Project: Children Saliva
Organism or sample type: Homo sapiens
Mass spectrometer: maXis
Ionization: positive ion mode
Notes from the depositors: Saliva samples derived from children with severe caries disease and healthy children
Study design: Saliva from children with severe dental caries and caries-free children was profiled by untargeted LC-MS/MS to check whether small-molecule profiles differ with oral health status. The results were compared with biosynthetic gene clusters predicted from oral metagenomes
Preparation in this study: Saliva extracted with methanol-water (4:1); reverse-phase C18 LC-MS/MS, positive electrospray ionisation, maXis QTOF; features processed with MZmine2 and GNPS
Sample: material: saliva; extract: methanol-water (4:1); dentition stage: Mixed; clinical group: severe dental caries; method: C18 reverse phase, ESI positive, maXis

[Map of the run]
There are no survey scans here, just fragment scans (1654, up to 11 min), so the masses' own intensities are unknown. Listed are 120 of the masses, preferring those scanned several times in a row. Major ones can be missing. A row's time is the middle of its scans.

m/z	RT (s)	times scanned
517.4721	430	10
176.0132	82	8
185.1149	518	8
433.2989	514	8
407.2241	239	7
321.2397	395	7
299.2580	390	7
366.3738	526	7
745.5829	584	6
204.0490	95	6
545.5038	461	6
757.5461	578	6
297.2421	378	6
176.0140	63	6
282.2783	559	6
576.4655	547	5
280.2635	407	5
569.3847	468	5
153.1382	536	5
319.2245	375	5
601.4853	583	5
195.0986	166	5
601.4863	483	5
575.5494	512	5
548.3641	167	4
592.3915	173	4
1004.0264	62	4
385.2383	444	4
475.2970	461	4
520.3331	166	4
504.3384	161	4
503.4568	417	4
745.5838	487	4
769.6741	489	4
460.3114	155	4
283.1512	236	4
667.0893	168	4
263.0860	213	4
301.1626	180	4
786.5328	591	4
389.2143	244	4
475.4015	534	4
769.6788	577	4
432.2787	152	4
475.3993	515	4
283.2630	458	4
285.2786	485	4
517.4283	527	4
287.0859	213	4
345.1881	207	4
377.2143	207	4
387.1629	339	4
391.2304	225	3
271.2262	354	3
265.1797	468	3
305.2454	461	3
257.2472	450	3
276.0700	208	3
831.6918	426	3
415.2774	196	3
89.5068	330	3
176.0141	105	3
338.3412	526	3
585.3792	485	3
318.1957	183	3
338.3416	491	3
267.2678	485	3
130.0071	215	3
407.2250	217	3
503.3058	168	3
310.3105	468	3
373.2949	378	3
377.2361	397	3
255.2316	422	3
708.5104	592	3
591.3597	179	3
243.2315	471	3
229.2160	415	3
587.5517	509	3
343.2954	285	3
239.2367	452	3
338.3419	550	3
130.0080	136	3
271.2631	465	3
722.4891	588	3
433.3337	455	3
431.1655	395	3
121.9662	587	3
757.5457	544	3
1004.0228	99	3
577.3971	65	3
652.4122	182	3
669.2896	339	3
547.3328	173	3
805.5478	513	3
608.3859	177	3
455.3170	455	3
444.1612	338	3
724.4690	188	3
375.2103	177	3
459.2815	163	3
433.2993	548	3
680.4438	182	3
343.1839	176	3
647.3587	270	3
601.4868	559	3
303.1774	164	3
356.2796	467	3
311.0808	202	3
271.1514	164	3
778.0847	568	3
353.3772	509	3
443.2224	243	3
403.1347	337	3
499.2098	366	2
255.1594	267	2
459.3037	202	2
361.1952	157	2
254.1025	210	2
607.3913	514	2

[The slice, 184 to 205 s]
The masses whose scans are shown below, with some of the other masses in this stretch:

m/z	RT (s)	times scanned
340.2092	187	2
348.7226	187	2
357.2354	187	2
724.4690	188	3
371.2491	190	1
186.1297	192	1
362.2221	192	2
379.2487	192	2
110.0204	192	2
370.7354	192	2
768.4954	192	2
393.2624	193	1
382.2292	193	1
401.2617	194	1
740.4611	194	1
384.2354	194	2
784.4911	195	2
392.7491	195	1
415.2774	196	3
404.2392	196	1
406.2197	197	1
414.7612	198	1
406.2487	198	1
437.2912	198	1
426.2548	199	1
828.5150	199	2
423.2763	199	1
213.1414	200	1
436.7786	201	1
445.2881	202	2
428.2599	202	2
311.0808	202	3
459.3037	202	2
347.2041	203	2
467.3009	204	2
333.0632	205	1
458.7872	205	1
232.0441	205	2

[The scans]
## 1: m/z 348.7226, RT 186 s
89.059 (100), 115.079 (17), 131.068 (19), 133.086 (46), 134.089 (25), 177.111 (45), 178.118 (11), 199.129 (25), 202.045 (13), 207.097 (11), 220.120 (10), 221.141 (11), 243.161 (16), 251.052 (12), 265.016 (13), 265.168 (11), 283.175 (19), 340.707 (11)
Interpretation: Small ions: 133.086 C6H13O3+, 89.059 C4H9O2+.

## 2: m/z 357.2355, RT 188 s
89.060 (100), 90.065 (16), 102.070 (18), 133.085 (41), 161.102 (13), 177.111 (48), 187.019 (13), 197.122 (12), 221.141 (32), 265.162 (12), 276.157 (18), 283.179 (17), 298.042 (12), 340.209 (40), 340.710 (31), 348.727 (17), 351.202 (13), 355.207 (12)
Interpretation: Mass differences fit NH3 to 340.209. Small ions: 89.060 C4H9O2+.

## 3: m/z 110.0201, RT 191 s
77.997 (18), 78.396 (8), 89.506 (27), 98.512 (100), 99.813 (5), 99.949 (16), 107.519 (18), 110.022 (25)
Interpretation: Reads as inorganic or metal-containing ion. This scan alone may not settle the call.

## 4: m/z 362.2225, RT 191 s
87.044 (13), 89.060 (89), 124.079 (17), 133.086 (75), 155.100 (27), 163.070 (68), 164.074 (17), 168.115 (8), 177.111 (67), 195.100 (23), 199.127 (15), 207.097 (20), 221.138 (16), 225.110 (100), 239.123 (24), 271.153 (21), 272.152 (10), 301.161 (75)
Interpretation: Small ions: 89.060 C4H9O2+, 87.044 C4H7O2+.

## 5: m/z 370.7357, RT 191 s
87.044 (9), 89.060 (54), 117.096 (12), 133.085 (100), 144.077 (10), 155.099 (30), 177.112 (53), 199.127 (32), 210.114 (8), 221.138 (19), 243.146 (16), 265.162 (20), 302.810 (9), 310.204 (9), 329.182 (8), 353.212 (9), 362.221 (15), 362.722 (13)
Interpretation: Small ions: 89.060 C4H9O2+, 87.044 C4H7O2+.

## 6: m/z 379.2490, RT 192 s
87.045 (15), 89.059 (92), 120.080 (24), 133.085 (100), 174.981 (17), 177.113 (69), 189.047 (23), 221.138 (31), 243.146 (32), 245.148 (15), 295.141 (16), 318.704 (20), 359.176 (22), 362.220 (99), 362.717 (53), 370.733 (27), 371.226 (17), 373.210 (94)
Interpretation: Mass differences fit NH3 to 362.220. Small ions: 89.059 C4H9O2+, 87.045 C4H7O2+.

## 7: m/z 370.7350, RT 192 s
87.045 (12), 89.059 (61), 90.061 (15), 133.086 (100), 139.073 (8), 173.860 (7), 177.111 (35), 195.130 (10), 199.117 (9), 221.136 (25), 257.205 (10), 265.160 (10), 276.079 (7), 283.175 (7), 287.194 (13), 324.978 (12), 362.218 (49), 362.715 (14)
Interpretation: Small ions: 89.059 C4H9O2+, 87.045 C4H7O2+.

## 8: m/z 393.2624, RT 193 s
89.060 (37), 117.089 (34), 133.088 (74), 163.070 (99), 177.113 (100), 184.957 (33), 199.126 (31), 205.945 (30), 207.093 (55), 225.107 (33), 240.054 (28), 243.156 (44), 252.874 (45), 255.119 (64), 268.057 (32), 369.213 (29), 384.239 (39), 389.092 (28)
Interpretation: Ion formula probably C23H37O5+. This scan alone may not settle the call. Some main peaks are unassigned, so the spectrum may be mixed.

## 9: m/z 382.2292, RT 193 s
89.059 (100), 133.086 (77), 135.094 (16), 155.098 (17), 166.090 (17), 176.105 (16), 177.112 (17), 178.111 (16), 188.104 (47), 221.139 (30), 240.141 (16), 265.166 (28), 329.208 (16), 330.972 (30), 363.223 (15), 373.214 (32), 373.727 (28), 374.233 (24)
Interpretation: Small ions: 133.086 C6H13O3+, 89.059 C4H9O2+.

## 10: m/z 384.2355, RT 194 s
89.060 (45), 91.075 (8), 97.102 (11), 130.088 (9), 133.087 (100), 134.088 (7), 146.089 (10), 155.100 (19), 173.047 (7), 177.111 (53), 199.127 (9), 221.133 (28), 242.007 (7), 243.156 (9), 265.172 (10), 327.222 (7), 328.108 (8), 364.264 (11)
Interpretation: Small ions: 133.087 C6H13O3+, 97.102 C7H13+, 91.075 C4H11O2+, 89.060 C4H9O2+.

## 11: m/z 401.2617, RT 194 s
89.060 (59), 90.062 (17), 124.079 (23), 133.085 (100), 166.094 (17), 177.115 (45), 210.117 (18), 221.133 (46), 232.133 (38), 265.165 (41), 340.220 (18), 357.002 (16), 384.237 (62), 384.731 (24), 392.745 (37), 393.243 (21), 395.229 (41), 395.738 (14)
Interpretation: Small ions: 89.060 C4H9O2+.

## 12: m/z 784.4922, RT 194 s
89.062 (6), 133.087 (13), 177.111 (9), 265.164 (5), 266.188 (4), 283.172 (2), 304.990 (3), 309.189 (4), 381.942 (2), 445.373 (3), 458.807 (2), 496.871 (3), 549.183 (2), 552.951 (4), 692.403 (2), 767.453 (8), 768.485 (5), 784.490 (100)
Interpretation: Ion formula probably C34H74NO18+.

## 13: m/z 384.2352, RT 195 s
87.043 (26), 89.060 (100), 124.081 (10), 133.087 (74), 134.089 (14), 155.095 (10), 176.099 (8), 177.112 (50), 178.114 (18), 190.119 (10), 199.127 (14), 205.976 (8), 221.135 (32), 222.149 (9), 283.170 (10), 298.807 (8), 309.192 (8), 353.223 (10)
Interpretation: Small ions: 89.060 C4H9O2+, 87.043 C4H7O2+.

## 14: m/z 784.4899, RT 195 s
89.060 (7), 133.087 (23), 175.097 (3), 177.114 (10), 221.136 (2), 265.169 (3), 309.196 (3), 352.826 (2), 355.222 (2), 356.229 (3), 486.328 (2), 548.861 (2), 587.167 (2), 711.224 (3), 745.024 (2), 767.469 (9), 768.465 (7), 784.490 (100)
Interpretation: Ion formula probably C34H74NO18+. This scan alone may not settle the call.
Annotated peaks:
- 89.060 C4H9O2+
- 133.087 C6H13O3+
- 175.097 C8H15O4+
- 177.114 C11H15NO+•
- 356.229 C15H34NO8+
- 486.328 C22H48NO10+
- 784.490 C34H74NO18+ precursor

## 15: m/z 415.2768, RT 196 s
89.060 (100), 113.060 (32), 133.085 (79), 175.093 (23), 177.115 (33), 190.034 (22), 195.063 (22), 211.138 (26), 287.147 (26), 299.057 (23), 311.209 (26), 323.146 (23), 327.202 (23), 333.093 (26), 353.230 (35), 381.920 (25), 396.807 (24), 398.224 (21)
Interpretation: Small ions: 113.060 C6H9O2+, 89.060 C4H9O2+.

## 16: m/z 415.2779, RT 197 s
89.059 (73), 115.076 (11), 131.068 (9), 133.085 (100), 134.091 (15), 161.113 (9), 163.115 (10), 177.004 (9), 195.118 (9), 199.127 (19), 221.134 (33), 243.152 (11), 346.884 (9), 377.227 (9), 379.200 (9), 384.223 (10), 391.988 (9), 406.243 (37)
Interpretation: Small ions: 115.076 C6H11O2+, 89.059 C4H9O2+.

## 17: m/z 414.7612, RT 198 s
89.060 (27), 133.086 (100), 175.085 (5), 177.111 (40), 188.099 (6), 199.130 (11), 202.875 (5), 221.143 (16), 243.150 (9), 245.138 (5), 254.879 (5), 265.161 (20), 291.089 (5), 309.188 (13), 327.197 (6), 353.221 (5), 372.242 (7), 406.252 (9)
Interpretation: Small ions: 133.086 C6H13O3+, 89.060 C4H9O2+.

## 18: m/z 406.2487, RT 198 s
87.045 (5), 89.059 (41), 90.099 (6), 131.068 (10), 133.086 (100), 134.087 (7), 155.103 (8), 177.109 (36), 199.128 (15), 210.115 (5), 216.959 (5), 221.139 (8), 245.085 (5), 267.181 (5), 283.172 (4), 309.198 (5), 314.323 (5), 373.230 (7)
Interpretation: Small ions: 89.059 C4H9O2+, 87.045 C4H7O2+.

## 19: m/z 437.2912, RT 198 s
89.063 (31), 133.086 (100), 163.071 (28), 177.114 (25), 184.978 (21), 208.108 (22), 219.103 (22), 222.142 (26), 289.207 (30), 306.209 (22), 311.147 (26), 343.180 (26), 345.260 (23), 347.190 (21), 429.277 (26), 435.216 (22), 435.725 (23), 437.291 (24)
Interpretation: Ion formula probably C25H41O6+. Some main peaks are unassigned, so the spectrum may be mixed.

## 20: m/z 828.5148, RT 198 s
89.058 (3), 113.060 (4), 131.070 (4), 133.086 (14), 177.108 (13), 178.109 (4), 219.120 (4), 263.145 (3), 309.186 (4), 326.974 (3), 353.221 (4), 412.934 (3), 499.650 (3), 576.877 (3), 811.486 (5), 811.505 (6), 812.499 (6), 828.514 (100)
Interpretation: Ion formula probably C36H78NO19+.

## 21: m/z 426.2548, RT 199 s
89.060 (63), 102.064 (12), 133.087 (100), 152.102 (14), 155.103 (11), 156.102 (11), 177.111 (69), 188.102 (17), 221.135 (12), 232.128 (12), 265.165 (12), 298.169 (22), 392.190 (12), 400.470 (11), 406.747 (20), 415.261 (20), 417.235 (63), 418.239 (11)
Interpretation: Small ions: 156.102 C8H14NO2+, 133.087 C6H13O3+, 89.060 C4H9O2+.

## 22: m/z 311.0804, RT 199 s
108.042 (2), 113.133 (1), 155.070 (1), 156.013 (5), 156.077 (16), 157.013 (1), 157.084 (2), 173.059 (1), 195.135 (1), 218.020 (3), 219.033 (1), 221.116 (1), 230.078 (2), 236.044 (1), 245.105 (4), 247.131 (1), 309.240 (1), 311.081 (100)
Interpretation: [M+H]+ of C12H14N4O4S, probably Sulfadimethoxine, COc1cc(NS(=O)(=O)c2ccc(N)cc2)nc(OC)n1.
Chance of each structure for C12H14N4O4S [M+H]+:
- 76% Sulfadimethoxine, COc1cc(NS(=O)(=O)c2ccc(N)cc2)nc(OC)n1
- 9% sulphamoprine, COc1cc(OC)nc(NS(=O)(=O)c2ccc(N)cc2)n1
- 5% Sulfadoxine, COc1ncnc(NS(=O)(=O)c2ccc(N)cc2)c1OC
- 10% other
Annotated peaks:
- 155.070 C8H11O3+
- 156.077 C6H10N3O2+ (*Nc1cc(OC)nc(OC)n1)
- 219.033 C9H7N4OS+
- 311.081 C12H15N4O4S+ precursor

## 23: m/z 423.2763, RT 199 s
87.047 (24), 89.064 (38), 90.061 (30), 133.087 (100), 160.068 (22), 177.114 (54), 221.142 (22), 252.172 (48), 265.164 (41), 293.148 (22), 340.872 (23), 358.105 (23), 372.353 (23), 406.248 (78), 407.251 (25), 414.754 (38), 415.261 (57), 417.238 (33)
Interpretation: Mass differences fit NH3 to 406.248. Small ions: 133.087 C6H13O3+.

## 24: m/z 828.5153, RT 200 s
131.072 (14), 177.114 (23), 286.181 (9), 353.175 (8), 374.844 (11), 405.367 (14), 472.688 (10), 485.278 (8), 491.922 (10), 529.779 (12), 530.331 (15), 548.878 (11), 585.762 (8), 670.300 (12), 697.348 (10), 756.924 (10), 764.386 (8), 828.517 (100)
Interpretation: Ion formula probably C36H78NO19+. This scan alone may not settle the call.

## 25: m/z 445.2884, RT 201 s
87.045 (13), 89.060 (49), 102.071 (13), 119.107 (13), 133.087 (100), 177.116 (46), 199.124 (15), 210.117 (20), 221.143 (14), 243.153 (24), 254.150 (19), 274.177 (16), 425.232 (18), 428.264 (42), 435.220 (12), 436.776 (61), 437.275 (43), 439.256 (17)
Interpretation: Small ions: 119.107 C6H15O2+, 89.060 C4H9O2+.

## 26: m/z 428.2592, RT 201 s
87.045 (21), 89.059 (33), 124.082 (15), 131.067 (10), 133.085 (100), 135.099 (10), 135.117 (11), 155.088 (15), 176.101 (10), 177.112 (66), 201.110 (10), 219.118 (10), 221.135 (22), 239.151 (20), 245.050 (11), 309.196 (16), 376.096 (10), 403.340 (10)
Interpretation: Small ions: 135.117 C10H15+, 89.059 C4H9O2+, 87.045 C4H7O2+.

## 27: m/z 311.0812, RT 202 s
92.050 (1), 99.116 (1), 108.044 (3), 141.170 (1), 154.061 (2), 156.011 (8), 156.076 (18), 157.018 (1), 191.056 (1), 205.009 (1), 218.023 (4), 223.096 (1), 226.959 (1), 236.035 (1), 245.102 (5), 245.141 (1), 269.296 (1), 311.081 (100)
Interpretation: [M+H]+ of C12H14N4O4S. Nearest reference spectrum Sulfadimethoxine, COc1cc(NS(=O)(=O)c2ccc(N)cc2)nc(OC)n1; the fit is partial, so an isomer is as likely. Could also be Sulfadoxine (COc1ncnc(NS(=O)(=O)c2ccc(N)cc2)c1OC).
Annotated peaks:
- 92.050 C6H6N+
- 108.044 C6H6NO+
- 154.061 C6H8N3O2+
- 156.011 C6H6NO2S+
- 156.076 C6H10N3O2+
- 218.023 C6H8N3O4S+
- 245.102 C12H13N4O2+
- 311.081 C12H15N4O4S+ precursor

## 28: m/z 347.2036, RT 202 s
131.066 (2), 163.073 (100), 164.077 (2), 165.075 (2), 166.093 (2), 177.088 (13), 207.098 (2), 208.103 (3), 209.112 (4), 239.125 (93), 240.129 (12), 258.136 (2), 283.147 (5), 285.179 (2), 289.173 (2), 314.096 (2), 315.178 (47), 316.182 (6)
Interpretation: Tentatively COCNc1nc(N(COC)COC)nc(N(COC)COC)n1 (C13H26N6O5, [M+H]+). Likely class: Triazines.
Chance of each structure for C13H26N6O5 [M+H]+:
- 67% COCNc1nc(N(COC)COC)nc(N(COC)COC)n1
- 33% other
Annotated peaks:
- 163.073 C6H7N6+
- 177.088 C7H9N6+
- 239.125 C11H17N3O3+•
- 315.178 C12H23N6O4+

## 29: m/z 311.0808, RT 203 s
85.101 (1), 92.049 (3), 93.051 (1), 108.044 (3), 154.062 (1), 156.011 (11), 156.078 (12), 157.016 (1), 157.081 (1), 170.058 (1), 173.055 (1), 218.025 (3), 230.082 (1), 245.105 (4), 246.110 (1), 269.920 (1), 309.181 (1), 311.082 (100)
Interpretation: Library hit: Sulfadimethoxine; C12H14N4O4S; [M+H]+; COc1cc(NS(=O)(=O)c2ccc(N)cc2)nc(OC)n1.
Annotated peaks:
- 92.049 C6H6N+ (*c1ccc(N)cc1)
- 108.044 C6H6NO+
- 156.011 C6H6NO2S+ (*S(=O)(=O)c1ccc(N)cc1)
- 173.055 C6H9N2O4+
- 218.025 C9H6N4OS+•
- 311.082 C12H15N4O4S+ precursor

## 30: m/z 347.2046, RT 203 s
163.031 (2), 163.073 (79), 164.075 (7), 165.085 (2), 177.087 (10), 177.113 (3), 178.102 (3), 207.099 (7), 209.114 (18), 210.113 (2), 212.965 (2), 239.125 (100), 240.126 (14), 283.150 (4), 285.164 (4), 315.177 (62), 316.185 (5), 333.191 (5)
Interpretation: Tentatively COCNc1nc(N(COC)COC)nc(N(COC)COC)n1 (C13H26N6O5, [M+H]+).
Chance of each structure for C13H26N6O5 [M+H]+:
- 67% COCNc1nc(N(COC)COC)nc(N(COC)COC)n1
- 33% other
Annotated peaks:
- 163.073 C6H7N6+
- 207.099 C7H15N2O5+
- 209.114 C7H17N2O5+
- 239.125 C11H17N3O3+•
- 283.150 C11H19N6O3+
- 315.177 C12H23N6O4+

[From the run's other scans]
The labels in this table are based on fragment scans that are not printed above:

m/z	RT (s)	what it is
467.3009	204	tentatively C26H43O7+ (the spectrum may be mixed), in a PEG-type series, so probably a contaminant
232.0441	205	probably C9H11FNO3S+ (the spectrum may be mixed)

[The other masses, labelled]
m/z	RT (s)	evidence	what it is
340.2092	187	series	probably an ethoxylated polymer, in a series with steps of C2H4O
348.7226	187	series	probably an ethoxylated polymer, in a series with steps of C2H4O
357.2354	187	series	probably an ethoxylated polymer, in a series with steps of C2H4O
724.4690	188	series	probably an ethoxylated polymer, in a series with steps of C2H4O
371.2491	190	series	probably an ethoxylated polymer, in a series with steps of C2H4O
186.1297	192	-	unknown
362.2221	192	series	probably an ethoxylated polymer, in a series with steps of C2H4O
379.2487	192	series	probably an ethoxylated polymer, in a series with steps of C2H4O
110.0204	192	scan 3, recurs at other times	probably an inorganic or metal-containing ion (perhaps background, or a peak's tail)
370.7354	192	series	probably an ethoxylated polymer, in a series with steps of C2H4O
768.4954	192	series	probably an ethoxylated polymer, in a series with steps of C2H4O
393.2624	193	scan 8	tentatively C23H37O5+ (the spectrum may be mixed), in a PEG-type series, so probably a contaminant
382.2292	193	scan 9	unknown
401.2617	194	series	probably an ethoxylated polymer, in a series with steps of C2H4O
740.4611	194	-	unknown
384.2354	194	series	probably an ethoxylated polymer, in a series with steps of C2H4O
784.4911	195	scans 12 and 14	tentatively C34H74NO18+
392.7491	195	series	probably an ethoxylated polymer, in a series with steps of C2H4O
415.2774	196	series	probably an ethoxylated polymer, in a series with steps of C2H4O
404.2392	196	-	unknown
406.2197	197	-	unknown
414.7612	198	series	probably an ethoxylated polymer, in a series with steps of C2H4O
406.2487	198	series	probably an ethoxylated polymer, in a series with steps of C2H4O
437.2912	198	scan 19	tentatively C25H41O6+ (the spectrum may be mixed), in a PEG-type series, so probably a contaminant
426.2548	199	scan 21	unknown
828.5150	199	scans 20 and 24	tentatively C36H78NO19+
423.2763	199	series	probably an ethoxylated polymer, in a series with steps of C2H4O
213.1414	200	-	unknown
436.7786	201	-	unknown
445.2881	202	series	probably an ethoxylated polymer, in a series with steps of C2H4O
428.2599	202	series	probably an ethoxylated polymer, in a series with steps of C2H4O
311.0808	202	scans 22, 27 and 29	likely Sulfadimethoxine, C12H14N4O4S [M+H]+, often an added standard
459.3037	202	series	probably an ethoxylated polymer, in a series with steps of C2H4O
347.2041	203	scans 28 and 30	tentatively COCNc1nc(N(COC)COC)nc(N(COC)COC)n1, C13H26N6O5 [M+H]+, usually a lab contaminant
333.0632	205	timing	probably [M+Na]+ of the molecule that gives 311.0808 (likely Sulfadimethoxine), often an added standard
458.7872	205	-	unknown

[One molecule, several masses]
- At 202 s, 2 masses probably come from one molecule, likely Sulfadimethoxine (C12H14N4O4S), often an added standard: 311.0808 [M+H]+ and 333.0632 [M+Na]+.